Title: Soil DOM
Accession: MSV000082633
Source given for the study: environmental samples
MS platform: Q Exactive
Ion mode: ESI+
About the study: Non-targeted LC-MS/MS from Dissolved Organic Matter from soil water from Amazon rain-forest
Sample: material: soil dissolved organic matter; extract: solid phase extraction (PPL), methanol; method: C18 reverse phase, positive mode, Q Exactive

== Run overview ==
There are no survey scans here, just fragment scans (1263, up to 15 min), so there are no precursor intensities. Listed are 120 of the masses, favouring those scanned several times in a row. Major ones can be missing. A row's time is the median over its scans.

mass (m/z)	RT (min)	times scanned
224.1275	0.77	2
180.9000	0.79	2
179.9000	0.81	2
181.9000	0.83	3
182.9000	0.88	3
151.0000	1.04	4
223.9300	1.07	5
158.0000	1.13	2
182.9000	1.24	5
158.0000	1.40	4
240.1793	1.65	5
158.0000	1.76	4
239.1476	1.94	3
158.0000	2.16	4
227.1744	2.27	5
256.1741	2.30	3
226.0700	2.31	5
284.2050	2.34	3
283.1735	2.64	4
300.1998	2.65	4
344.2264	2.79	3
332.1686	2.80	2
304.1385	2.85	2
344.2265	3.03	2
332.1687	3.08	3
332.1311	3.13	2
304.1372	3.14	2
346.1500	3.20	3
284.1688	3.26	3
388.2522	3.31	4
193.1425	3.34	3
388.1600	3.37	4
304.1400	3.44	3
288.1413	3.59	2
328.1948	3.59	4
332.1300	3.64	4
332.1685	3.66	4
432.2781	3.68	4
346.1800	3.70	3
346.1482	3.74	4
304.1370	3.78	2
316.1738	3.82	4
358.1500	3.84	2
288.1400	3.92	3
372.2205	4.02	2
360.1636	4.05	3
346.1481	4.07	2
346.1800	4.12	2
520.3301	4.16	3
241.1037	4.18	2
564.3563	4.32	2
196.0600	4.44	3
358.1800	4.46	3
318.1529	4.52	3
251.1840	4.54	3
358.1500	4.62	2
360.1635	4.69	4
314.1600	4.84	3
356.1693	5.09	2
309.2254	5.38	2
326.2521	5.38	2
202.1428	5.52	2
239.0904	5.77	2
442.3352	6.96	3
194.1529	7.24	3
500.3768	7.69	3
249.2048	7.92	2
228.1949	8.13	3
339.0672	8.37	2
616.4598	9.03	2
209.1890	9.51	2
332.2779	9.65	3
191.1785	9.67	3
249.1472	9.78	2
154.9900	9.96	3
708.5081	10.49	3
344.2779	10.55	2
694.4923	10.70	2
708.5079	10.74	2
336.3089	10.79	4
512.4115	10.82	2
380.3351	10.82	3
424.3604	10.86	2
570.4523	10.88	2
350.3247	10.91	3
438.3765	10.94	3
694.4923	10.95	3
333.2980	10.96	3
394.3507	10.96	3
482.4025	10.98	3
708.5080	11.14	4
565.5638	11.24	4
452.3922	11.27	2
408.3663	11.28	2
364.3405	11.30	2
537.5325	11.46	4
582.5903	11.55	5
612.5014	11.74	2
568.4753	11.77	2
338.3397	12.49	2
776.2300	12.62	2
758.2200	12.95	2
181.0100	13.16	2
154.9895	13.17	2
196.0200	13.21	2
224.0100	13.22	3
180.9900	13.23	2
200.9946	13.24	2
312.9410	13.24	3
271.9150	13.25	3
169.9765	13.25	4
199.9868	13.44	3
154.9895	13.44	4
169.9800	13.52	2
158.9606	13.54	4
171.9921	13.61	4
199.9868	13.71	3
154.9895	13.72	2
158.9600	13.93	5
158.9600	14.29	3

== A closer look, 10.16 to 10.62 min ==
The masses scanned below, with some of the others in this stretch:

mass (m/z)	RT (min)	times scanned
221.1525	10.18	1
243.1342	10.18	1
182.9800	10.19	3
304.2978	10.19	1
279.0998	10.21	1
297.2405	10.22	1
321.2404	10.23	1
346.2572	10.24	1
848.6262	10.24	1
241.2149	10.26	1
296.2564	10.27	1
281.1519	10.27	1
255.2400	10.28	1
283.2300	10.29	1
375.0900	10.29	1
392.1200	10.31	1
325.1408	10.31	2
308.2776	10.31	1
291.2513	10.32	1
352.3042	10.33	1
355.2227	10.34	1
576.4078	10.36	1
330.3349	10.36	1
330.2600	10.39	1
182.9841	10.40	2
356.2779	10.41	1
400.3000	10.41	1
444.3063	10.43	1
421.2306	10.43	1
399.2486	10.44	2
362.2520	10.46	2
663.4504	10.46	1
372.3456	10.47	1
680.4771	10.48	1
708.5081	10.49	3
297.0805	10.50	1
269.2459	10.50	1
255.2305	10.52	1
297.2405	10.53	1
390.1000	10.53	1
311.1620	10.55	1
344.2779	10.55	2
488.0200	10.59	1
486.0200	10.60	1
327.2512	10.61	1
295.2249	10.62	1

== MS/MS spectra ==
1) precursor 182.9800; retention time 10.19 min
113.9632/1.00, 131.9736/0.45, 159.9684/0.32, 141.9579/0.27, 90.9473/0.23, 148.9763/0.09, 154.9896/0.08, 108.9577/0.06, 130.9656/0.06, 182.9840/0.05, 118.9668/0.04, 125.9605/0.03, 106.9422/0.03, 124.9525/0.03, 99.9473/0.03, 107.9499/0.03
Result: Reads as inorganic or metal-containing ion. Confidence 0.80.

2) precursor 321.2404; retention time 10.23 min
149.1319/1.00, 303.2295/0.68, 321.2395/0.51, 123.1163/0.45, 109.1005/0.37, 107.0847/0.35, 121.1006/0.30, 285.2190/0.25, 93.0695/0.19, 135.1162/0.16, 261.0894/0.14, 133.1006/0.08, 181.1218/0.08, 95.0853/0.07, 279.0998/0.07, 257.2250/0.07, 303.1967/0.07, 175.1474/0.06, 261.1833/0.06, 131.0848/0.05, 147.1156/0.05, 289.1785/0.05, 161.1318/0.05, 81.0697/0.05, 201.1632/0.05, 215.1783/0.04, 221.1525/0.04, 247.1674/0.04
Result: Ion formula C20H33O3+; adduct and structure open. Confidence 1.00. Class: Prenol lipids.
Peak assignments:
  81.0697: C6H9+
  93.0695: C7H9+
  95.0853: C7H11+
  107.0847: C8H11+
  109.1005: C8H13+
  121.1006: C9H13+
  123.1163: C9H15+
  131.0848: C10H11+
  133.1006: C10H13+
  135.1162: C10H15+
  147.1156: C11H15+
  149.1319: C11H17+
  161.1318: C12H17+
  175.1474: C13H19+
  181.1218: C11H17O2+
  201.1632: C15H21+
  215.1783: C16H23+
  221.1525: C14H21O2+
  247.1674: C16H23O2+ (C4H10O lost)
  257.2250: C19H29+ (CH2O2 + H2O lost)
  261.1833: C17H25O2+ (C3H8O lost)
  303.2295: C20H31O2+ (H2O lost)
  321.2395: C20H33O3+ (precursor)

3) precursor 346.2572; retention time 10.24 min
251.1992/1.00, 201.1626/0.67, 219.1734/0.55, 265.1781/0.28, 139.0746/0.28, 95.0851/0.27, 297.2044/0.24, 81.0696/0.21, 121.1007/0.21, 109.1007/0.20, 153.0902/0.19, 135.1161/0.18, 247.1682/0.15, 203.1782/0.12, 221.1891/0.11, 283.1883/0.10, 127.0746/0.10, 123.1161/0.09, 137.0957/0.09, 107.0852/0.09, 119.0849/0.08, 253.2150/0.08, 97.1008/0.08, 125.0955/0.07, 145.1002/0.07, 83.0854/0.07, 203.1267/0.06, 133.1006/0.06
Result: Ion formula C18H36NO5+; adduct and structure open. Confidence 1.00.
Peak assignments:
  81.0696: C6H9+
  83.0854: C6H11+
  95.0851: C7H11+
  97.1008: C7H13+
  107.0852: C8H11+
  109.1007: C8H13+
  119.0849: C9H11+
  121.1007: C9H13+
  123.1161: C9H15+
  125.0955: C8H13O+
  127.0746: C7H11O2+
  133.1006: C10H13+
  135.1161: C10H15+
  137.0957: C9H13O+
  139.0746: C8H11O2+
  145.1002: C11H13+
  153.0902: C9H13O2+
  201.1626: C15H21+
  203.1267: C10H19O4+
  203.1782: C15H23+
  219.1734: C15H23O+
  221.1891: C15H25O+
  247.1682: C16H23O2+
  251.1992: C16H27O2+
  253.2150: C16H29O2+ (C2H7NO3 lost)
  265.1781: C16H25O3+
  283.1883: C16H27O4+
  297.2044: C17H29O4+

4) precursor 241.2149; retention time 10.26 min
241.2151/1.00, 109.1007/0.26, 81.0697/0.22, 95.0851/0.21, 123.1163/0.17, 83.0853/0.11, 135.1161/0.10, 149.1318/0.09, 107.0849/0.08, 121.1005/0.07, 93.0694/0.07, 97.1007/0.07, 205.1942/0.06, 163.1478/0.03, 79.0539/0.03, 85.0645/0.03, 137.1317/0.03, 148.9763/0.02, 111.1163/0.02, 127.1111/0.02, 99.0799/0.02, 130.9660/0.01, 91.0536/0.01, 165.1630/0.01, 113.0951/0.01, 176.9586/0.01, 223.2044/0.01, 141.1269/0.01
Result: C15H29O2+; most likely C15H28O2 as [M+H]+. No structure assigned. Confidence 0.89.
Peak assignments:
  79.0539: C6H7+
  81.0697: C6H9+
  83.0853: C6H11+
  85.0645: C5H9O+
  93.0694: C7H9+
  95.0851: C7H11+
  97.1007: C7H13+
  99.0799: C6H11O+
  107.0849: C8H11+
  109.1007: C8H13+
  111.1163: C8H15+
  121.1005: C9H13+
  123.1163: C9H15+
  127.1111: C8H15O+
  137.1317: C10H17+
  163.1478: C12H19+
  205.1942: C15H25+ (2 H2O lost)
  241.2151: C15H29O2+ (precursor)

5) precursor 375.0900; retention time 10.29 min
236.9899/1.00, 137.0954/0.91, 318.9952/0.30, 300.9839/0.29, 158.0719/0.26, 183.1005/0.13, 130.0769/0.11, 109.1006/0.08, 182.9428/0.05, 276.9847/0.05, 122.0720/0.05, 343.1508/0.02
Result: Low-mass fragments fit 137.0954 C9H13O+, 109.1006 C8H13+.

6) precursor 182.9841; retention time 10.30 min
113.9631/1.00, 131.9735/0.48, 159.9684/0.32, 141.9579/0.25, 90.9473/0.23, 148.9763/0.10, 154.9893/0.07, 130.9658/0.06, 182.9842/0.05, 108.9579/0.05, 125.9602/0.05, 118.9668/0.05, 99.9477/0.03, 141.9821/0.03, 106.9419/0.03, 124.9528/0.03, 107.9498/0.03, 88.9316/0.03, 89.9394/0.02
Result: Reads as inorganic or metal-containing ion. Confidence 0.80.

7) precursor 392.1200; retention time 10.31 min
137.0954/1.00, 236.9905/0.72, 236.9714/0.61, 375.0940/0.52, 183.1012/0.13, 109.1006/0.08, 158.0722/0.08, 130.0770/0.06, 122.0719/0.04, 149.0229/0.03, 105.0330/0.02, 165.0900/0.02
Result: Ion formula probably C20H27BrNO2+. Confidence 0.51.
Peak assignments:
  109.1006: C8H13+
  137.0954: C9H13O+
  236.9905: C11H10BrO+
  375.0940: C20H24BrO2+ (NH3 lost)

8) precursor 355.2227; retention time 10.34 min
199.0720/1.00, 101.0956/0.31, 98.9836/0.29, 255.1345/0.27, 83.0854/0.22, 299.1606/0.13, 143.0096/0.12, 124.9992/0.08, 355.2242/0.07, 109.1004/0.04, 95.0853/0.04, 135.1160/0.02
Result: C16H36O6P+; most likely C16H35O6P as [M+H]+. No structure assigned. Confidence 0.98. Class: Organic phosphoric acids and derivatives.
Peak assignments:
  83.0854: C6H11+
  98.9836: H4O4P+
  101.0956: C6H13O+
  124.9992: C2H6O4P+
  143.0096: C2H8O5P+
  199.0720: C6H16O5P+
  255.1345: C10H24O5P+
  299.1606: C12H28O6P+ (C4H8 lost)
  355.2242: C16H36O6P+ (precursor)
Candidates for C16H35O6P [M+H]+, with the chance of each:
  CCCCOCCOP(=O)(OCCCC)OCCOCCCC (in silico), p=0.22
  something else, p=0.78

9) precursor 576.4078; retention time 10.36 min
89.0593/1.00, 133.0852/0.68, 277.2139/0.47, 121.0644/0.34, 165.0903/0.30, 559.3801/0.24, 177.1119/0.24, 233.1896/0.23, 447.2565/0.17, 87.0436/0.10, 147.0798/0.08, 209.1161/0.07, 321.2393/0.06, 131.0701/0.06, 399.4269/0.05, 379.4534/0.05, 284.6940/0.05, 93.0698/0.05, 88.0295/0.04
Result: Tentatively Anapoe-X-114, CC(C)(C)CC(C)(C)c1ccc(OCCOCCOCCOCCOCCOCCOCCOCCO)cc1 (C30H54O9, [M+NH4]+). Confidence 0.52.
Peak assignments:
  87.0436: C4H7O2+
  89.0593: C4H9O2+
  93.0698: C7H9+
  121.0644: C8H9O+
  131.0701: C6H11O3+
  133.0852: C6H13O3+
  147.0798: C10H11O+
  165.0903: C10H13O2+
  177.1119: C8H17O4+
  209.1161: C12H17O3+
  233.1896: C16H25O+
  447.2565: C22H39O9+
  559.3801: C30H55O9+ (NH3 lost)
Candidates for C30H54O9 [M+NH4]+, with the chance of each:
  Anapoe-X-114, CC(C)(C)CC(C)(C)c1ccc(OCCOCCOCCOCCOCCOCCOCCOCCO)cc1, p=0.52
  CCCCCCCCc1ccc(OCCOCCOCCOCCOCCOCCOCCOCCO)cc1, p=0.11
  something else, p=0.37

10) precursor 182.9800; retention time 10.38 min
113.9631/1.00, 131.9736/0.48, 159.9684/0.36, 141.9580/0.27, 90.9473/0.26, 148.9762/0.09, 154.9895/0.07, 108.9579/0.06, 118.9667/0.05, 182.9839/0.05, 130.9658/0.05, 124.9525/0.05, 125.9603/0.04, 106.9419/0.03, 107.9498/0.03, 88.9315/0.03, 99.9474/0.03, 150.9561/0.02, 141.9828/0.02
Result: Reads as inorganic or metal-containing ion. Confidence 0.80.

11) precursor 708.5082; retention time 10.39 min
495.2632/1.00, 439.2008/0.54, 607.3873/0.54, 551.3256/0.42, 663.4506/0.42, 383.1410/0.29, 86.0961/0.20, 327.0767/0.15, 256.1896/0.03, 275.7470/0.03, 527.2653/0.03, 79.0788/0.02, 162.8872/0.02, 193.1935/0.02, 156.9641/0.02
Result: Candidate ion formulas, none certain: C44H71NO4P+ 0.17. Precursor loses C2H7N to 663.4506. Low-mass fragments fit 86.0961 C5H12N+. Commonly read as 86.0961 (leucine or isoleucine immonium), though other structures fit.

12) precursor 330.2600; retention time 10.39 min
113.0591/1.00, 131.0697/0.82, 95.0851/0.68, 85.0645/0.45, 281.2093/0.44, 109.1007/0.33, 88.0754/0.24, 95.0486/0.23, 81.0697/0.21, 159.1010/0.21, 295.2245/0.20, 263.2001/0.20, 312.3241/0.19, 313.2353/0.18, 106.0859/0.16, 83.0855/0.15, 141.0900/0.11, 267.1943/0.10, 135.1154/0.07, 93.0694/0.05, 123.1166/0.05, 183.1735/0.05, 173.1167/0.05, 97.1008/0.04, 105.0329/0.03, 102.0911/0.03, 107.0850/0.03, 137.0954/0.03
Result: Ion formula C16H37NNaO4+; adduct and structure open. Another ion of the same compound would help confirm this. Confidence 0.96.
Peak assignments:
  81.0697: C6H9+
  83.0855: C6H11+
  85.0645: C5H9O+
  88.0754: C4H10NO+
  93.0694: C7H9+
  95.0486: C6H7O+
  95.0851: C7H11+
  97.1008: C7H13+
  106.0859: C4H12NO2+
  109.1007: C8H13+
  113.0591: C6H9O2+
  123.1166: C9H15+
  131.0697: C6H11O3+
  135.1154: C10H15+
  141.0900: C8H13O2+
  159.1010: C8H15O3+
  173.1167: C9H17O3+

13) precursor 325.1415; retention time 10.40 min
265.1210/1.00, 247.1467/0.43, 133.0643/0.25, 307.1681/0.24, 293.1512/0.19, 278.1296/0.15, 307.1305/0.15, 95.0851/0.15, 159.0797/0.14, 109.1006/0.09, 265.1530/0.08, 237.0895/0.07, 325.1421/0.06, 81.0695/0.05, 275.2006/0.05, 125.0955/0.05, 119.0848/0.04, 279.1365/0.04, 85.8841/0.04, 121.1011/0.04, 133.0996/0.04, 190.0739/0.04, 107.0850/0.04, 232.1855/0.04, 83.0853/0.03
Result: Ion formula C20H21O4+; adduct and structure open. Confidence 0.98.
Peak assignments:
  81.0695: C6H9+
  95.0851: C7H11+
  109.1006: C8H13+
  119.0848: C9H11+
  125.0955: C8H13O+
  133.0643: C9H9O+
  159.0797: C11H11O+
  237.0895: C16H13O2+ (C4H8O2 lost)
  247.1467: C19H19+ (CH2O4 lost)
  265.1210: C18H17O2+ (C2H4O2 lost)
  278.1296: C19H18O2+•
  307.1305: C20H19O3+ (H2O lost)
  325.1421: C20H21O4+ (precursor)

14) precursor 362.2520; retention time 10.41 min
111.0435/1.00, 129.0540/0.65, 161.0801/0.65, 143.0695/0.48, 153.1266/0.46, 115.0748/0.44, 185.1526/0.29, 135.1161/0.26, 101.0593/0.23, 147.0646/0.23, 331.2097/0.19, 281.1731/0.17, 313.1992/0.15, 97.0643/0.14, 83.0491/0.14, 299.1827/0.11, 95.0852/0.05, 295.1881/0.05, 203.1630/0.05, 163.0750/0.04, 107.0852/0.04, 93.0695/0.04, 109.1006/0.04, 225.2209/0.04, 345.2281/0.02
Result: Ion formula C18H36NO6+; adduct and structure open. Confidence 1.00. Class: Fatty Acyls.
Peak assignments:
  83.0491: C5H7O+
  93.0695: C7H9+
  95.0852: C7H11+
  97.0643: C6H9O+
  101.0593: C5H9O2+
  107.0852: C8H11+
  111.0435: C6H7O2+
  115.0748: C6H11O2+
  129.0540: C6H9O3+
  135.1161: C10H15+
  143.0695: C7H11O3+
  147.0646: C6H11O4+
  153.1266: C10H17O+
  161.0801: C7H13O4+
  163.0750: C10H11O2+
  185.1526: C11H21O2+
  203.1630: C11H23O3+
  281.1731: C16H25O4+
  295.1881: C17H27O4+
  313.1992: C17H29O5+
  331.2097: C17H31O6+ (CH5N lost)

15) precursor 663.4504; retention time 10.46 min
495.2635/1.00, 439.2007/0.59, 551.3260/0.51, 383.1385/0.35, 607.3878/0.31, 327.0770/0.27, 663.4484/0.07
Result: Neutral formula C42H63O4P ([M+H]+); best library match Tris(2,4-di-tert-butylphenyl)phosphate, SMILES CC(C)(C)c1ccc(OP(=O)(Oc2ccc(C(C)(C)C)cc2C(C)(C)C)Oc2ccc(C(C)(C)C)cc2C(C)(C)C)c(C(C)(C)C)c1. Compound class: Organic acids and derivatives / Organic phosphoric acids and derivatives.
Peak assignments:
  383.1385: C22H24O4P+
  439.2007: C26H32O4P+
  495.2635: C30H40O4P+
  551.3260: C34H48O4P+
  607.3878: C38H56O4P+ (C4H8 lost)
  663.4484: C42H64O4P+ (precursor)

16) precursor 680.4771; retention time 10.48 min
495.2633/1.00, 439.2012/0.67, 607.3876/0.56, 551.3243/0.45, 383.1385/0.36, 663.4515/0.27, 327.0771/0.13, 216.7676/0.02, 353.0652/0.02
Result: Likely Tris(2,4-di-tert-butylphenyl)phosphate, CC(C)(C)c1ccc(OP(=O)(Oc2ccc(C(C)(C)C)cc2C(C)(C)C)Oc2ccc(C(C)(C)C)cc2C(C)(C)C)c(C(C)(C)C)c1 (C42H63O4P, [M+NH4]+). Confidence 0.74. Class: Organic phosphoric acids and derivatives.
Peak assignments:
  327.0771: C18H16O4P+
  383.1385: C22H24O4P+
  439.2012: C26H32O4P+
  495.2633: C30H40O4P+
  551.3243: C34H48O4P+
  607.3876: C38H56O4P+ (C4H11N lost)
  663.4515: C42H64O4P+ (NH3 lost)
Candidates for C42H63O4P [M+NH4]+, with the chance of each:
  Tris(2,4-di-tert-butylphenyl)phosphate, CC(C)(C)c1ccc(OP(=O)(Oc2ccc(C(C)(C)C)cc2C(C)(C)C)Oc2ccc(C(C)(C)C)cc2C(C)(C)C)c(C(C)(C)C)c1, p=0.74
  something else, p=0.26

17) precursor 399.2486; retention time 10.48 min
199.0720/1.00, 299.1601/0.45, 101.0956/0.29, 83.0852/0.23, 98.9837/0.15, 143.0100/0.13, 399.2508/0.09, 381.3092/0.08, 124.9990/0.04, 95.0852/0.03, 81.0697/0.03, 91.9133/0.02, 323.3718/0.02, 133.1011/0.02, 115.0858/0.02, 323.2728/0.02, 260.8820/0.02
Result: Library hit: Tri(butoxyethyl)phosphate; C18H39O7P; [M+H]+; C(COP(=O)(OCCOCCCC)OCCOCCCC)OCCCC. Belongs to Organic acids and derivatives > Organic phosphoric acids and derivatives.
Peak assignments:
  83.0852: C6H11+
  98.9837: H4O4P+
  101.0956: C6H13O+ (*CCOCCCC)
  124.9990: C2H6O4P+
  143.0100: C2H8O5P+
  199.0720: C6H16O5P+
  299.1601: C12H28O6P+ (*OP(=O)(OCCOCCCC)OCCOCCCC)
  399.2508: C18H40O7P+ (precursor)

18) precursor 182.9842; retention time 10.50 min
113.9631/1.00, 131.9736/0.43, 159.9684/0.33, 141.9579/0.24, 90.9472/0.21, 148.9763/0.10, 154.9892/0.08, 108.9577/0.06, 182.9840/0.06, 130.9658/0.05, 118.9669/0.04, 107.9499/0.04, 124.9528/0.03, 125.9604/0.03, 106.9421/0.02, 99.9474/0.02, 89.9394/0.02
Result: Probably not a sample metabolite as such: iron adduct ion, FeC5H7N2O2+. Confidence 0.91.

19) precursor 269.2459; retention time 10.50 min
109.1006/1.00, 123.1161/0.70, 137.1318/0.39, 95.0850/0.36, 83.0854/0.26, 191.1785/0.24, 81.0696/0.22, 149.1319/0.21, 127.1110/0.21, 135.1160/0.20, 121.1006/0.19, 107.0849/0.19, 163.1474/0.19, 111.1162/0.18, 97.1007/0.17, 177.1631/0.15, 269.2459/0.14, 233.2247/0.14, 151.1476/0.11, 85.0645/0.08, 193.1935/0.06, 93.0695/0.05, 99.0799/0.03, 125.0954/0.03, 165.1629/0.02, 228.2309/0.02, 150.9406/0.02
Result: C17H33O2+; most likely C17H32O2 as [M+H]+. No structure assigned. Confidence 0.83.
Peak assignments:
  81.0696: C6H9+
  83.0854: C6H11+
  85.0645: C5H9O+
  93.0695: C7H9+
  95.0850: C7H11+
  97.1007: C7H13+
  107.0849: C8H11+
  109.1006: C8H13+
  111.1162: C8H15+
  121.1006: C9H13+
  123.1161: C9H15+
  127.1110: C8H15O+
  135.1160: C10H15+
  137.1318: C10H17+
  151.1476: C11H19+
  191.1785: C14H23+
  193.1935: C14H25+ (C3H8O2 lost)
  233.2247: C17H29+ (2 H2O lost)
  269.2459: C17H33O2+ (precursor)

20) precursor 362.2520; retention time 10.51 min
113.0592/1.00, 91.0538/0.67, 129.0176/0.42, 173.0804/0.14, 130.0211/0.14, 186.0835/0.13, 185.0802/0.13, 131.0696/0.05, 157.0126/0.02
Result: C18H36NO6+; most likely C18H32O6 as [M+NH4]+. No structure assigned. Confidence 0.89. Class: Fatty Acyls. This scan alone may not settle the call.
Peak assignments:
  91.0538: C7H7+
  113.0592: C6H9O2+
  129.0176: C5H5O4+
  131.0696: C6H11O3+
  173.0804: C8H13O4+
  185.0802: C9H13O4+

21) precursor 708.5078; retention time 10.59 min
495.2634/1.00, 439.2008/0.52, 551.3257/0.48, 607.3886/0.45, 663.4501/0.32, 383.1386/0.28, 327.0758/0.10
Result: Candidate ion formulas, none certain: C44H71NO4P+ 0.13. Precursor loses C2H7N to 663.4501.

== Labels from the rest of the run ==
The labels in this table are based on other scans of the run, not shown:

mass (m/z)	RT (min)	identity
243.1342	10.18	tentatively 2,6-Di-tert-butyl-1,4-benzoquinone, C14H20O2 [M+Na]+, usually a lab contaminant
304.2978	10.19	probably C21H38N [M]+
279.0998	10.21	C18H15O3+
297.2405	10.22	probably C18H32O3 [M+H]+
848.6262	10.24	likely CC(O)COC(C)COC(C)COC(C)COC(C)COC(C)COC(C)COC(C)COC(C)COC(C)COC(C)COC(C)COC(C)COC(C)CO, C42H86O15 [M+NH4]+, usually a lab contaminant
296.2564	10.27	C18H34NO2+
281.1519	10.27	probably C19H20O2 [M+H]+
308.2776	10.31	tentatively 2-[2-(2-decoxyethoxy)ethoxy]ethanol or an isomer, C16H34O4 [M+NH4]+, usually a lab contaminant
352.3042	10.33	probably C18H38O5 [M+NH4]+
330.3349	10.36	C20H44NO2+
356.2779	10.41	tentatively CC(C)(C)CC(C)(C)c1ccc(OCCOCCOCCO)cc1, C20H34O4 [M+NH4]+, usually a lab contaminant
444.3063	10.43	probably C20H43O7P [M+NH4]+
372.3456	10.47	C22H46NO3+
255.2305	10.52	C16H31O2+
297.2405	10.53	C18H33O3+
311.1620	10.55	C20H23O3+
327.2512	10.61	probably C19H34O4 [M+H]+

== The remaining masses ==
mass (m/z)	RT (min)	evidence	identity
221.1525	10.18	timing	probably [M+H]+ of the molecule that gives 243.1342 (tentatively 2,6-Di-tert-butyl-1,4-benzoquinone), usually a lab contaminant
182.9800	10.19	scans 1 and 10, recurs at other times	probably an inorganic or metal-containing ion (perhaps background, or a peak's tail)
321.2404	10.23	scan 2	C20H33O3+
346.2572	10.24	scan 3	C18H36NO5+
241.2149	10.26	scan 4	probably C15H28O2 [M+H]+
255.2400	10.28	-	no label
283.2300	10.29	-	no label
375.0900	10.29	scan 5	no label
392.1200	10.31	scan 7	tentatively C20H27BrNO2+
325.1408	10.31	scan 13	C20H21O4+
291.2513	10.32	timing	probably [M+H]+ of the molecule that gives 308.2776 (tentatively 2-[2-(2-decoxyethoxy)ethoxy]ethanol or an isomer), usually a lab contaminant
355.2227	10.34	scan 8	probably C16H35O6P [M+H]+
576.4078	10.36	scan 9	tentatively Anapoe-X-114, C30H54O9 [M+NH4]+, usually a lab contaminant
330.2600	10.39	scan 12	probably C16H37NNaO4+
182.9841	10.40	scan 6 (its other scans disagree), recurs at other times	probably an inorganic or metal-containing ion (perhaps background, or a peak's tail)
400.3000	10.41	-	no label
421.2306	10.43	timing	probably [M+Na]+ of the molecule that gives 399.2486 (putatively Tri(butoxyethyl)phosphate), usually a lab contaminant
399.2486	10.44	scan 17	putatively Tri(butoxyethyl)phosphate, C18H39O7P [M+H]+, usually a lab contaminant
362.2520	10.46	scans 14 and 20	probably C18H32O6 [M+NH4]+
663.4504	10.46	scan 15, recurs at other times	putatively Tris(2,4-di-tert-butylphenyl)phosphate, C42H63O4P [M+H]+, usually a lab contaminant (perhaps background, or a peak's tail)
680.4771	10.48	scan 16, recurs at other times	likely Tris(2,4-di-tert-butylphenyl)phosphate, C42H63O4P [M+NH4]+, usually a lab contaminant (perhaps background, or a peak's tail)
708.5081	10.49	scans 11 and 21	no label
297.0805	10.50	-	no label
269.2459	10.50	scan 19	probably C17H32O2 [M+H]+
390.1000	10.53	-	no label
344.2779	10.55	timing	probably [M+NH4]+ of the molecule that gives 327.2512 (C19H34O4)
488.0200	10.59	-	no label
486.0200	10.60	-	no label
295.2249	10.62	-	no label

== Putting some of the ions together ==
- At 10.18 min, 2 masses probably come from one molecule, tentatively 2,6-Di-tert-butyl-1,4-benzoquinone (C14H20O2), usually a lab contaminant: 243.1342 [M+Na]+ and 221.1525 [M+H]+.
- At 10.31 min, 2 masses probably come from one molecule, tentatively 2-[2-(2-decoxyethoxy)ethoxy]ethanol or an isomer (C16H34O4), usually a lab contaminant: 308.2776 [M+NH4]+ and 291.2513 [M+H]+.
- At 10.44 min, 2 masses probably come from one molecule, putatively Tri(butoxyethyl)phosphate (C18H39O7P), usually a lab contaminant: 399.2486 [M+H]+ and 421.2306 [M+Na]+.
- At 10.61 min, 2 masses probably come from one molecule, C19H34O4: 327.2512 [M+H]+ and 344.2779 [M+NH4]+.